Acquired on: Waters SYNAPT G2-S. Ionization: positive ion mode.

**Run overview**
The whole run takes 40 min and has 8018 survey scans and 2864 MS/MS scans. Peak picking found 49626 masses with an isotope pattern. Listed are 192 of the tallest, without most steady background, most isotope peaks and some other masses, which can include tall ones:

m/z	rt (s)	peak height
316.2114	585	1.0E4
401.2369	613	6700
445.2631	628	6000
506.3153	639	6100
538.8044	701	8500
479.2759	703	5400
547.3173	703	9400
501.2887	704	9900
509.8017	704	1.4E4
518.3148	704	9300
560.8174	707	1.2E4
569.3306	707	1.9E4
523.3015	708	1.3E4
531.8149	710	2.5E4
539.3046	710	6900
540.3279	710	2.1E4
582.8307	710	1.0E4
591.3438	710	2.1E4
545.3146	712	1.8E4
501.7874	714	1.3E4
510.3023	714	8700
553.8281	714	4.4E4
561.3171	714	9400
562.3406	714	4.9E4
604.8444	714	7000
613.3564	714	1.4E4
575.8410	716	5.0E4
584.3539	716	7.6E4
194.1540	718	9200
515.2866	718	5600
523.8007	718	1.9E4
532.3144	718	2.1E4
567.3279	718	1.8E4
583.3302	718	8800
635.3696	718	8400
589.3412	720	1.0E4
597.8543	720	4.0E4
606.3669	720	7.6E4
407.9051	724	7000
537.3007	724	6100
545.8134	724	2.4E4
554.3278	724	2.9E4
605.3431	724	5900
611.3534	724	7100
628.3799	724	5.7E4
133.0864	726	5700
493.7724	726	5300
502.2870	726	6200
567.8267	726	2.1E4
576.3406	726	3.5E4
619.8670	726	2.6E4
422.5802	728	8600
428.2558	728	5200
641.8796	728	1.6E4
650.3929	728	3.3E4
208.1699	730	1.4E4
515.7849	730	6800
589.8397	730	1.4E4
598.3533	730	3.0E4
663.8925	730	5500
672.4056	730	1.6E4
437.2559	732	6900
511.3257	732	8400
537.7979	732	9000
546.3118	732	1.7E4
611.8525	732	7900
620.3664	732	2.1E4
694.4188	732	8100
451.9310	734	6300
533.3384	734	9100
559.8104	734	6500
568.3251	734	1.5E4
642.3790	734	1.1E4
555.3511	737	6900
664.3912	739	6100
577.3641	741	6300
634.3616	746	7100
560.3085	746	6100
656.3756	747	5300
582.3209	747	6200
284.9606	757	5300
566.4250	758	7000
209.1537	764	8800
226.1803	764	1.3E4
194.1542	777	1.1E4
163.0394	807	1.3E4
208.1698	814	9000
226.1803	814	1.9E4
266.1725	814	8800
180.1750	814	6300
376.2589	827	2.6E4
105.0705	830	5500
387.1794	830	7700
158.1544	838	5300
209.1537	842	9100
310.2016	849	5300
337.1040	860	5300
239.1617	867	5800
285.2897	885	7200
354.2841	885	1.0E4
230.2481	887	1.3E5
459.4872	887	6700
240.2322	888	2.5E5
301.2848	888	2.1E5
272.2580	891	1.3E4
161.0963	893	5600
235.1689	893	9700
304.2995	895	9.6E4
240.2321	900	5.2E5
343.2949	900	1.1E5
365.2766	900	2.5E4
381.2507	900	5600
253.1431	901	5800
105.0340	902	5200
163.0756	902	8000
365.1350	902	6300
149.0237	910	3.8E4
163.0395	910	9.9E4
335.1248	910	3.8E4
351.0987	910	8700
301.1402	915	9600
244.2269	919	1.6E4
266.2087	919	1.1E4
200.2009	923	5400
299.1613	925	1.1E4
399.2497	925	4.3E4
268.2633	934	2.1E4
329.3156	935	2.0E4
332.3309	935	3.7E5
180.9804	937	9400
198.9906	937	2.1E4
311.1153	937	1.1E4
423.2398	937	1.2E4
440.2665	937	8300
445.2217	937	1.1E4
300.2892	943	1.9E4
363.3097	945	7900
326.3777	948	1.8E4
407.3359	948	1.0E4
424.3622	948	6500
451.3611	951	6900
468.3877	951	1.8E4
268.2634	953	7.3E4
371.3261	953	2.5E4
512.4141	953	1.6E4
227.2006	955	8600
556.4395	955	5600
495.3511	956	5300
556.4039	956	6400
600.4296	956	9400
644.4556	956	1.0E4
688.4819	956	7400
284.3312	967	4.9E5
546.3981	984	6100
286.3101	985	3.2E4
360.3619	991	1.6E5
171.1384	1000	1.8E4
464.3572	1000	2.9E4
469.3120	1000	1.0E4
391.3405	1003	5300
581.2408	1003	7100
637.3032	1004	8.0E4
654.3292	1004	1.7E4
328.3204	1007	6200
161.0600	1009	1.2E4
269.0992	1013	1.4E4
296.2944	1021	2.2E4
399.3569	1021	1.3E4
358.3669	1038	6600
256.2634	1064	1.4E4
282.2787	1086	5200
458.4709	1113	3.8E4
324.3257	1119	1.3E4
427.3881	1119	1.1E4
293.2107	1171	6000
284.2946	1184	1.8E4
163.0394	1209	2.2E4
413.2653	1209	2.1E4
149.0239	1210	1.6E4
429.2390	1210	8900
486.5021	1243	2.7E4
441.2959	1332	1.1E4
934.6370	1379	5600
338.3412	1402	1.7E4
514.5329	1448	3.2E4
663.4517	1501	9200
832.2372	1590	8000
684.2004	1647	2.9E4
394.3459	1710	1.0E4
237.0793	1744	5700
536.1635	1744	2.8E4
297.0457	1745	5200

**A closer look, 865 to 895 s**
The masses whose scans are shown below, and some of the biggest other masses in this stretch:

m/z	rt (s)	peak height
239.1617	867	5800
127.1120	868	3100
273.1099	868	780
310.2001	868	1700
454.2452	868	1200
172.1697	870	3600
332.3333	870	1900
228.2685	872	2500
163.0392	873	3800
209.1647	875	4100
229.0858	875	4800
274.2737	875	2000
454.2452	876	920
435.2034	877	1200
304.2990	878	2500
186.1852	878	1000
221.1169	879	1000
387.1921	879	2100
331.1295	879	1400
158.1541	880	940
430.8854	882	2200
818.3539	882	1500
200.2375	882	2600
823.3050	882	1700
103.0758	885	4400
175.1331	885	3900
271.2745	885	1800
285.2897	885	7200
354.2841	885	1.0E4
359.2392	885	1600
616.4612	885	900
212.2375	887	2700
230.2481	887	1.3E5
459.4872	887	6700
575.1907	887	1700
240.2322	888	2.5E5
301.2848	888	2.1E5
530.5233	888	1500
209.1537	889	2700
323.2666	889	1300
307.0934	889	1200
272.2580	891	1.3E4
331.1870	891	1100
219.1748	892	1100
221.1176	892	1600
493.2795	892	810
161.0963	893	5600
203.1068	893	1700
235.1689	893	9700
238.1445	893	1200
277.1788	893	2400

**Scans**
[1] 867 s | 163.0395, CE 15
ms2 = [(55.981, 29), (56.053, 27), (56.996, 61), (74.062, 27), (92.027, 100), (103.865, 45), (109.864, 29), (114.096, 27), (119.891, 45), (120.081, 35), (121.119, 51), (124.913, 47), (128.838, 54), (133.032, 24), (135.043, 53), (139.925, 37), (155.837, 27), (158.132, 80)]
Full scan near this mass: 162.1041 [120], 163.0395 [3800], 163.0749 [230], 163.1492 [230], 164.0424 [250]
By mass alone: 56.996 C2HO2+.

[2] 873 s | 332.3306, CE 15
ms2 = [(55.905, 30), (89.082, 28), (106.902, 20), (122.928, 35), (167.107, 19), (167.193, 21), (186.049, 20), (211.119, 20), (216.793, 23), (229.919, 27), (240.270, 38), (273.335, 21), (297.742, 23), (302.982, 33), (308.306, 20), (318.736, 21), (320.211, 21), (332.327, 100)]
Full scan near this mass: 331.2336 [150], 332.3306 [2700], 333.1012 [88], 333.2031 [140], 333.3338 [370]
Best ion formula, uncertain: C23H42N+. A better scan would help confirm this. Much of the strong signal is not assigned to this ion.

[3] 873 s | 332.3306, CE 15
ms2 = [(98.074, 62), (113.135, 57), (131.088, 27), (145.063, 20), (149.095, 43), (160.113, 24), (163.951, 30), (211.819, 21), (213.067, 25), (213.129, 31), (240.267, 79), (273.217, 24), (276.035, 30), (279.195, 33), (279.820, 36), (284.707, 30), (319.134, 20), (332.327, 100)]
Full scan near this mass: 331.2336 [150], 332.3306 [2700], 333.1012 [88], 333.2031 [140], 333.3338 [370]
Tentatively Benzyl-dimethyl-tetradecylammonium, CCCCCCCCCCCCCC[N+](C)(C)Cc1ccccc1 or a related isomer (C23H42N, [M]+). Much of the strong signal is not assigned to this ion.

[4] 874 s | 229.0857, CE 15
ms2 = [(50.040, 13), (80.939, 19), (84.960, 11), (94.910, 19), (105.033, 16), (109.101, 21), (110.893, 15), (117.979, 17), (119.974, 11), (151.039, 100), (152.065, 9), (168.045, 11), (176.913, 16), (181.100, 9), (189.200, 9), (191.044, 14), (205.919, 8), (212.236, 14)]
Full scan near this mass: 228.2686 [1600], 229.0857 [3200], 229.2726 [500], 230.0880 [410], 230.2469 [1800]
Best ion formula, uncertain: C14H13O3+.

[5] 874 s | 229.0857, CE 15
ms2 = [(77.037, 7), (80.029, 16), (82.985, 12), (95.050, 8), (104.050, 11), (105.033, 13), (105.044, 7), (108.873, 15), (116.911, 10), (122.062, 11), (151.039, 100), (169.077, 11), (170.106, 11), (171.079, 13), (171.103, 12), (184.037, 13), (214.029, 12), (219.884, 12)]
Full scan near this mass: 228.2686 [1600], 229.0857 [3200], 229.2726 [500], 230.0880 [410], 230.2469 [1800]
Tentatively oxybenzone, COc1ccc(C(=O)c2ccccc2)c(O)c1 or a related isomer (C14H12O3, [M+H]+).

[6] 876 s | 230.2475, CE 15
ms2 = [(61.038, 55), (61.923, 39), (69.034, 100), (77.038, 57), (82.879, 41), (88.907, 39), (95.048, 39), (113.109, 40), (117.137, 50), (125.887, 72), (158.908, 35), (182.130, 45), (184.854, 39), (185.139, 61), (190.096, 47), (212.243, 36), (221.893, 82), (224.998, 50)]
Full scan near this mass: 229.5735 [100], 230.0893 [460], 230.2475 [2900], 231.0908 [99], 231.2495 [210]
Best ion formula, uncertain: C14H32NO+. Much of the strong signal is not assigned to this ion.

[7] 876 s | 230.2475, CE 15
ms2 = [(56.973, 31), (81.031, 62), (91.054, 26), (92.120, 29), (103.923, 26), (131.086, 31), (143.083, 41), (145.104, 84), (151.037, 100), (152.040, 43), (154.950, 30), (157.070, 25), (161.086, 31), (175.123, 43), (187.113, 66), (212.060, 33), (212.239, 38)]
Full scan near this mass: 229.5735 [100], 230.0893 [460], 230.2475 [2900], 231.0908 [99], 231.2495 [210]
Best ion formula, uncertain: C14H32NO+. A better scan would help confirm this. Much of the strong signal is not assigned to this ion.

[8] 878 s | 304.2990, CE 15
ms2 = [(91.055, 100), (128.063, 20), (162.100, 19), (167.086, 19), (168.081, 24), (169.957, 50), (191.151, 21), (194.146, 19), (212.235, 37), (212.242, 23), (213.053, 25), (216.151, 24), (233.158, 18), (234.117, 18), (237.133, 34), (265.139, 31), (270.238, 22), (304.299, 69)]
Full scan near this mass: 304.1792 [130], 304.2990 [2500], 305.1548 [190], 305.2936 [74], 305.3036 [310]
Tentatively Benzododecinium, CCCCCCCCCCCC[N+](C)(C)Cc1ccccc1 or a related isomer (C21H38N, [M]+). Much of the strong signal is not assigned to this ion.

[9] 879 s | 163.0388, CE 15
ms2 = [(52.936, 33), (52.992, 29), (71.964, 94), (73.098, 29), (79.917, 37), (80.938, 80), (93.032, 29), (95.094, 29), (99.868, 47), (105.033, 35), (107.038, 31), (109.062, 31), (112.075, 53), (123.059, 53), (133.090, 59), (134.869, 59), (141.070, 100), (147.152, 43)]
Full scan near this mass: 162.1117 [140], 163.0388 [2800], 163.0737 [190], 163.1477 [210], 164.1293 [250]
Composition C9H7O3+; not identified further. A better scan would help confirm this. Much of the strong signal is not assigned to this ion.

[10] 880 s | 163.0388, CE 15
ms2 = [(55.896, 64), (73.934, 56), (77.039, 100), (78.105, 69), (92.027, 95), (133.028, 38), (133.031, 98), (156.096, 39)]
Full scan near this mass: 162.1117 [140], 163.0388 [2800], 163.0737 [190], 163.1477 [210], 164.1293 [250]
Ion C9H7O3+, likely [M+H]+ of C9H6O3; structure open.

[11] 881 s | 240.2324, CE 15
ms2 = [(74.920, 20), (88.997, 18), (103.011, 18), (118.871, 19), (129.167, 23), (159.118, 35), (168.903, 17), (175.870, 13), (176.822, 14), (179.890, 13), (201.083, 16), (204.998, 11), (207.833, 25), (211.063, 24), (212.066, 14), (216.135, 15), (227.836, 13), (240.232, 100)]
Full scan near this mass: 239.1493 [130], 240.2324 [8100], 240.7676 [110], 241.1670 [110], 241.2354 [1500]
Best ion formula, uncertain: C15H30NO+. Possibly formed in the source. Much of the strong signal is not assigned to this ion.

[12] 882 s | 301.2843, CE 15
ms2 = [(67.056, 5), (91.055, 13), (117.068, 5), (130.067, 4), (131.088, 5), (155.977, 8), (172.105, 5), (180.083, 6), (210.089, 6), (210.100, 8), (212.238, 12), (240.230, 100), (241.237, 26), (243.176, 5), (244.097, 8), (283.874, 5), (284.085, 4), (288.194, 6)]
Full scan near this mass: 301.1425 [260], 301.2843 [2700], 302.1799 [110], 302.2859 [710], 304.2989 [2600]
Ion C17H37N2O2+, likely [M+H]+ of C17H36N2O2; structure open.
Assigned peaks: 240.230 C15H30NO+ loss of C2H7NO; 212.238 C14H30N+ loss of C3H7NO2; 117.068 C9H9+; 91.055 C7H7+; 67.056 C5H7+
Structure candidates, most likely first: 0.41 lauramidopropyl dimethylamine oxide, CCCCCCCCCCCC(=O)NCCC[N+](C)(C)[O-] as [M+H]+; 0.07 3-(dodecanoylamino)propyl-hydroxy-dimethylazanium, CCCCCCCCCCCC(=O)NCCC[N+](C)(C)O as [M]+; 0.05 N-[3-(2-hydroxyethylamino)propyl]dodecanamide, CCCCCCCCCCCC(=O)NCCCNCCO as [M+H]+; 0.47 not listed

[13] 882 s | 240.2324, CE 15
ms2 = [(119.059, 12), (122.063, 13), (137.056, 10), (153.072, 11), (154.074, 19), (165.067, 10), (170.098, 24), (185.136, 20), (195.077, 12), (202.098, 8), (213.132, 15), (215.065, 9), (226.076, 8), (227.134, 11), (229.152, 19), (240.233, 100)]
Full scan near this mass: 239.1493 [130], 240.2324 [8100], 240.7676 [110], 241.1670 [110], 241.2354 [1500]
Comes out with scan 12, whose fragments include this mass, so it may be a piece formed before the scan. Going by this scan only: Best ion formula, uncertain: C15H30NO+. Possibly formed in the source. Much of the strong signal is not assigned to this ion.

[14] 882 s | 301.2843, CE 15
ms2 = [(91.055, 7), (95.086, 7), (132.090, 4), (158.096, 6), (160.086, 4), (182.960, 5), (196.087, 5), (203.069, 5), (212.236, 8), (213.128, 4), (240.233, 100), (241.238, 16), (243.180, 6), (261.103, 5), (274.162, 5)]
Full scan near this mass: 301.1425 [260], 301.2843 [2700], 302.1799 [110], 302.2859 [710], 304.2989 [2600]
Likely lauramidopropyl dimethylamine oxide, CCCCCCCCCCCC(=O)NCCC[N+](C)(C)[O-] or a close isomer (C17H36N2O2, [M+H]+). Class: Fatty Acyls.
Assigned peaks: 240.233 C15H30NO+ loss of C2H7NO; 212.236 C14H30N+ loss of C3H7NO2; 95.086 C7H11+; 91.055 C7H7+

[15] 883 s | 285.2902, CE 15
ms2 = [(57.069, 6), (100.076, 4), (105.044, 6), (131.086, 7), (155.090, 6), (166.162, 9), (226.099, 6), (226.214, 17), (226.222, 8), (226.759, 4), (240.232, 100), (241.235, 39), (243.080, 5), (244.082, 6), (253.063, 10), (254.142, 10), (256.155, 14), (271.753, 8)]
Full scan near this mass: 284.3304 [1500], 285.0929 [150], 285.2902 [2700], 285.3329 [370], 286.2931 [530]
Best ion formula, uncertain: C17H37N2O+.
Assigned peaks: 240.232 C15H30NO+ loss of C2H7N; 226.214 C14H28NO+ loss of C3H9N; 100.076 C5H10NO+; 57.069 C4H9+
Structure candidates for C17H36N2O [M+H]+, most likely first: 0.08 N-[2-(dimethylamino)ethyl]tridecanamide, CCCCCCCCCCCCC(=O)NCCN(C)C; 0.07 N-[3-(Dimethylamino)propyl]dodecanamide, CCCCCCCCCCCC(=O)NCCCN(C)C; 0.85 not listed

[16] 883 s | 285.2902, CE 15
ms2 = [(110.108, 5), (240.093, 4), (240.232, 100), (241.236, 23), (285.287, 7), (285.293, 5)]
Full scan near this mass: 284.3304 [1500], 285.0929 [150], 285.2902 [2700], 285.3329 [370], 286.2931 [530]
Best ion formula, uncertain: C17H37N2O+.
Assigned peaks: 285.287 C17H37N2O+ precursor; 240.232 C15H30NO+ loss of C2H7N
Structure candidates for C17H36N2O [M+H]+, most likely first: 0.13 N-[2-(dimethylamino)ethyl]tridecanamide, CCCCCCCCCCCCC(=O)NCCN(C)C; 0.07 N-[3-(Dimethylamino)propyl]dodecanamide, CCCCCCCCCCCC(=O)NCCCN(C)C; 0.04 N-[3-(ethylamino)propyl]dodecanamide, CCCCCCCCCCCC(=O)NCCCNCC; 0.76 not listed

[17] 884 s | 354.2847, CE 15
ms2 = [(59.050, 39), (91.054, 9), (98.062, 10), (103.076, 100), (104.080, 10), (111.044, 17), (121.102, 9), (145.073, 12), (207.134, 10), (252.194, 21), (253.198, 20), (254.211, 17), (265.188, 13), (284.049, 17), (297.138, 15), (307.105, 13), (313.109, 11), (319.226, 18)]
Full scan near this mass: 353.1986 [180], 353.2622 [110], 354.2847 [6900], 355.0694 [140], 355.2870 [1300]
By mass alone: 121.102 C9H13+, 59.050 C3H7O+.

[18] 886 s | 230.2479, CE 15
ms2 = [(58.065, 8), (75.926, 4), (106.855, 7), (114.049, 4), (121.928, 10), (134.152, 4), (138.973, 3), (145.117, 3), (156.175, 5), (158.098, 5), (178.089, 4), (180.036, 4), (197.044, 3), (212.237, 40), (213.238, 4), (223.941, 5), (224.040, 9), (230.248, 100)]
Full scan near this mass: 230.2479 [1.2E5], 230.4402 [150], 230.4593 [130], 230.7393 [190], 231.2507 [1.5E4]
Best ion formula, uncertain: C14H32NO+.
Assigned peaks: 230.248 C14H32NO+ precursor; 212.237 C14H30N+ loss of H2O; 156.175 C10H22N+ loss of C4H10O; 58.065 C3H8N+
Structure candidates for C14H31NO [M+H]+, most likely first: 0.04 12-(dimethylamino)dodecan-2-ol, CC(O)CCCCCCCCCCN(C)C; 0.04 12-(dimethylamino)dodecan-6-ol, CCCCCC(O)CCCCCCN(C)C; 0.03 CCCCCCCCC(CN(C)C)C(C)O (in silico); 0.89 not listed

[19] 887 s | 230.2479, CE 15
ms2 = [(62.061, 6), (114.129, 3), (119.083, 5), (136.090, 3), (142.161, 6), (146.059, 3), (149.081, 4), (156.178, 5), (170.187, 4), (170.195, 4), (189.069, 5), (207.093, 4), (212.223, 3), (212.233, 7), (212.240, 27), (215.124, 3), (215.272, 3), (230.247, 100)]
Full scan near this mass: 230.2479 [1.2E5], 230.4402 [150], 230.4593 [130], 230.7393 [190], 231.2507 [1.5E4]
Best ion formula, uncertain: C14H32NO+.

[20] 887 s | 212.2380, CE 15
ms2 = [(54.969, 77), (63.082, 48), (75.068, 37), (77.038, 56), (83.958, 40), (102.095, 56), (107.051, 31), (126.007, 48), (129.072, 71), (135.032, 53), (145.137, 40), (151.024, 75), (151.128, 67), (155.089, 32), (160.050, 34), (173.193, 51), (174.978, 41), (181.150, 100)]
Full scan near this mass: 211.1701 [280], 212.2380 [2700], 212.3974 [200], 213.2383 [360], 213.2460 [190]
Appears at about the same time as scan 18, which has this ion among its fragments, so it may be a piece formed before the scan. Without that clue: Best ion formula, uncertain: C14H30N+. This ion alone may not settle the call. Much of the strong signal is not assigned to this ion.

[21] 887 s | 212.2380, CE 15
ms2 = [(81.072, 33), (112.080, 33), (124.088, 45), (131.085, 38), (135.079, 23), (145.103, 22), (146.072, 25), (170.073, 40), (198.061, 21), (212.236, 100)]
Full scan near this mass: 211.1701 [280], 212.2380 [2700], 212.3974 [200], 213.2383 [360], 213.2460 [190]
Elutes with scan 18, which has this ion among its fragments, so it may be a piece broken off in the ion source. Without that clue: Best ion formula, uncertain: C14H30N+. This ion alone may not settle the call. Much of the strong signal is not assigned to this ion.

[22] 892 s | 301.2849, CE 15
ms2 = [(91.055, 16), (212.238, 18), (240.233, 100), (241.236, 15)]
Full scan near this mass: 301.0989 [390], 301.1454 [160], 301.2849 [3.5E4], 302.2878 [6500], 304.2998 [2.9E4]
Likely lauramidopropyl dimethylamine oxide, CCCCCCCCCCCC(=O)NCCC[N+](C)(C)[O-] or a close isomer (C17H36N2O2, [M+H]+).
Assigned peaks: 240.233 C15H30NO+ loss of C2H7NO; 212.238 C14H30N+ loss of C3H7NO2; 91.055 C7H7+

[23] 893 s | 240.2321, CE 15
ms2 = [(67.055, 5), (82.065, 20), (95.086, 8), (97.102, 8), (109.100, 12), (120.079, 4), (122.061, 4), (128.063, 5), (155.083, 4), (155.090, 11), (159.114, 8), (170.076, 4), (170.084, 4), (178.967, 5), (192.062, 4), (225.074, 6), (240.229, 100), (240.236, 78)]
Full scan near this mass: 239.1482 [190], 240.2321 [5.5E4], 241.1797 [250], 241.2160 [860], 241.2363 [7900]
Appears at about the same time as scan 14, which has this ion among its fragments, so it may be a piece broken off in the ion source. Going by this scan only: Composition C15H30NO+; not identified further. Possibly formed in the source.

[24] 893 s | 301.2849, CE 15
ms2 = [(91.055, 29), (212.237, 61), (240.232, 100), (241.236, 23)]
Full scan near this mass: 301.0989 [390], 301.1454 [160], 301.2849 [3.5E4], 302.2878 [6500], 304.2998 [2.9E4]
Best ion formula, uncertain: C17H37N2O2+. A better scan would help confirm this.
Assigned peaks: 240.232 C15H30NO+ loss of C2H7NO; 212.237 C14H30N+ loss of C3H7NO2; 91.055 C7H7+
Structure candidates, most likely first: 0.28 lauramidopropyl dimethylamine oxide, CCCCCCCCCCCC(=O)NCCC[N+](C)(C)[O-] as [M+H]+; 0.06 3-(dodecanoylamino)propyl-hydroxy-dimethylazanium, CCCCCCCCCCCC(=O)NCCC[N+](C)(C)O as [M]+; 0.04 N-[3-(1-hydroxyethylamino)propyl]dodecanamide, CCCCCCCCCCCC(=O)NCCCNC(C)O as [M+H]+; 0.03 N-[3-(2-hydroxyethylamino)propyl]dodecanamide, CCCCCCCCCCCC(=O)NCCCNCCO as [M+H]+; 0.03 N-[3-(2-aminoethoxy)propyl]dodecanamide, CCCCCCCCCCCC(=O)NCCCOCCN as [M+H]+; 0.56 not listed

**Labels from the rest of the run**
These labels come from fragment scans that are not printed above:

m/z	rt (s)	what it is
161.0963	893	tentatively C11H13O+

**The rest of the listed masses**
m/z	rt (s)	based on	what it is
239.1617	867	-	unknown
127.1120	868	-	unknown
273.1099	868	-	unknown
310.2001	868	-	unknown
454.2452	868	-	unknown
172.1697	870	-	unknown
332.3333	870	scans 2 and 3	tentatively Benzyl-dimethyl-tetradecylammonium or an isomer, C23H42N [M]+ (the spectrum may be mixed), usually a lab contaminant
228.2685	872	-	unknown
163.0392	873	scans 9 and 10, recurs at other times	probably C9H6O3 [M+H]+ (perhaps background, or a peak's tail)
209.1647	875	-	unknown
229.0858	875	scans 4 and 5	tentatively oxybenzone or an isomer, C14H12O3 [M+H]+
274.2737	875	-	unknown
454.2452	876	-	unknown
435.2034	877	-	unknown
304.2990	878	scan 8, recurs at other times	tentatively Benzododecinium or an isomer, C21H38N [M]+ (the spectrum may be mixed), usually a lab contaminant (perhaps background, or a peak's tail)
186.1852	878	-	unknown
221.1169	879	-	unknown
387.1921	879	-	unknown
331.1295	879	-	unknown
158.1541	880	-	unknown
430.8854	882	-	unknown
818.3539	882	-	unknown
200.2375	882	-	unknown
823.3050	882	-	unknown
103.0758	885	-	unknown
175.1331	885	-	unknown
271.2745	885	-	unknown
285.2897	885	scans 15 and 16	tentatively C17H37N2O+
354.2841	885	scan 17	unknown
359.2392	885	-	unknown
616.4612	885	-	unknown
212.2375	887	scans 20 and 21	tentatively C14H30N+ (the spectrum may be mixed)
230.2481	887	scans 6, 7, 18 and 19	tentatively C14H32NO+ (the spectrum may be mixed)
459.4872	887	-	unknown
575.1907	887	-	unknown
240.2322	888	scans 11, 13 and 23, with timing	C15H30NO+, probably an in-source fragment of the molecule that gives 301.2848 (likely lauramidopropyl dimethylamine oxide or an isomer), usually a lab contaminant
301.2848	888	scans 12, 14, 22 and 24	likely lauramidopropyl dimethylamine oxide or an isomer, C17H36N2O2 [M+H]+, usually a lab contaminant
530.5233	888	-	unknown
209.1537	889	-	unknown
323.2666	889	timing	probably [M+Na]+ of the molecule that gives 301.2848 (likely lauramidopropyl dimethylamine oxide or an isomer), usually a lab contaminant
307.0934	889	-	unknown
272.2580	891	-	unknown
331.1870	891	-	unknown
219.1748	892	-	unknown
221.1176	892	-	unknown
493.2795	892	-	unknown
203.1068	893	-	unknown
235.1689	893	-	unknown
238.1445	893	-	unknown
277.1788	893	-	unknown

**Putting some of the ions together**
- At 888 s, 3 masses probably come from one molecule, likely lauramidopropyl dimethylamine oxide or an isomer (C17H36N2O2), usually a lab contaminant: 301.2848 [M+H]+, 323.2666 [M+Na]+ and 240.2322 fragment.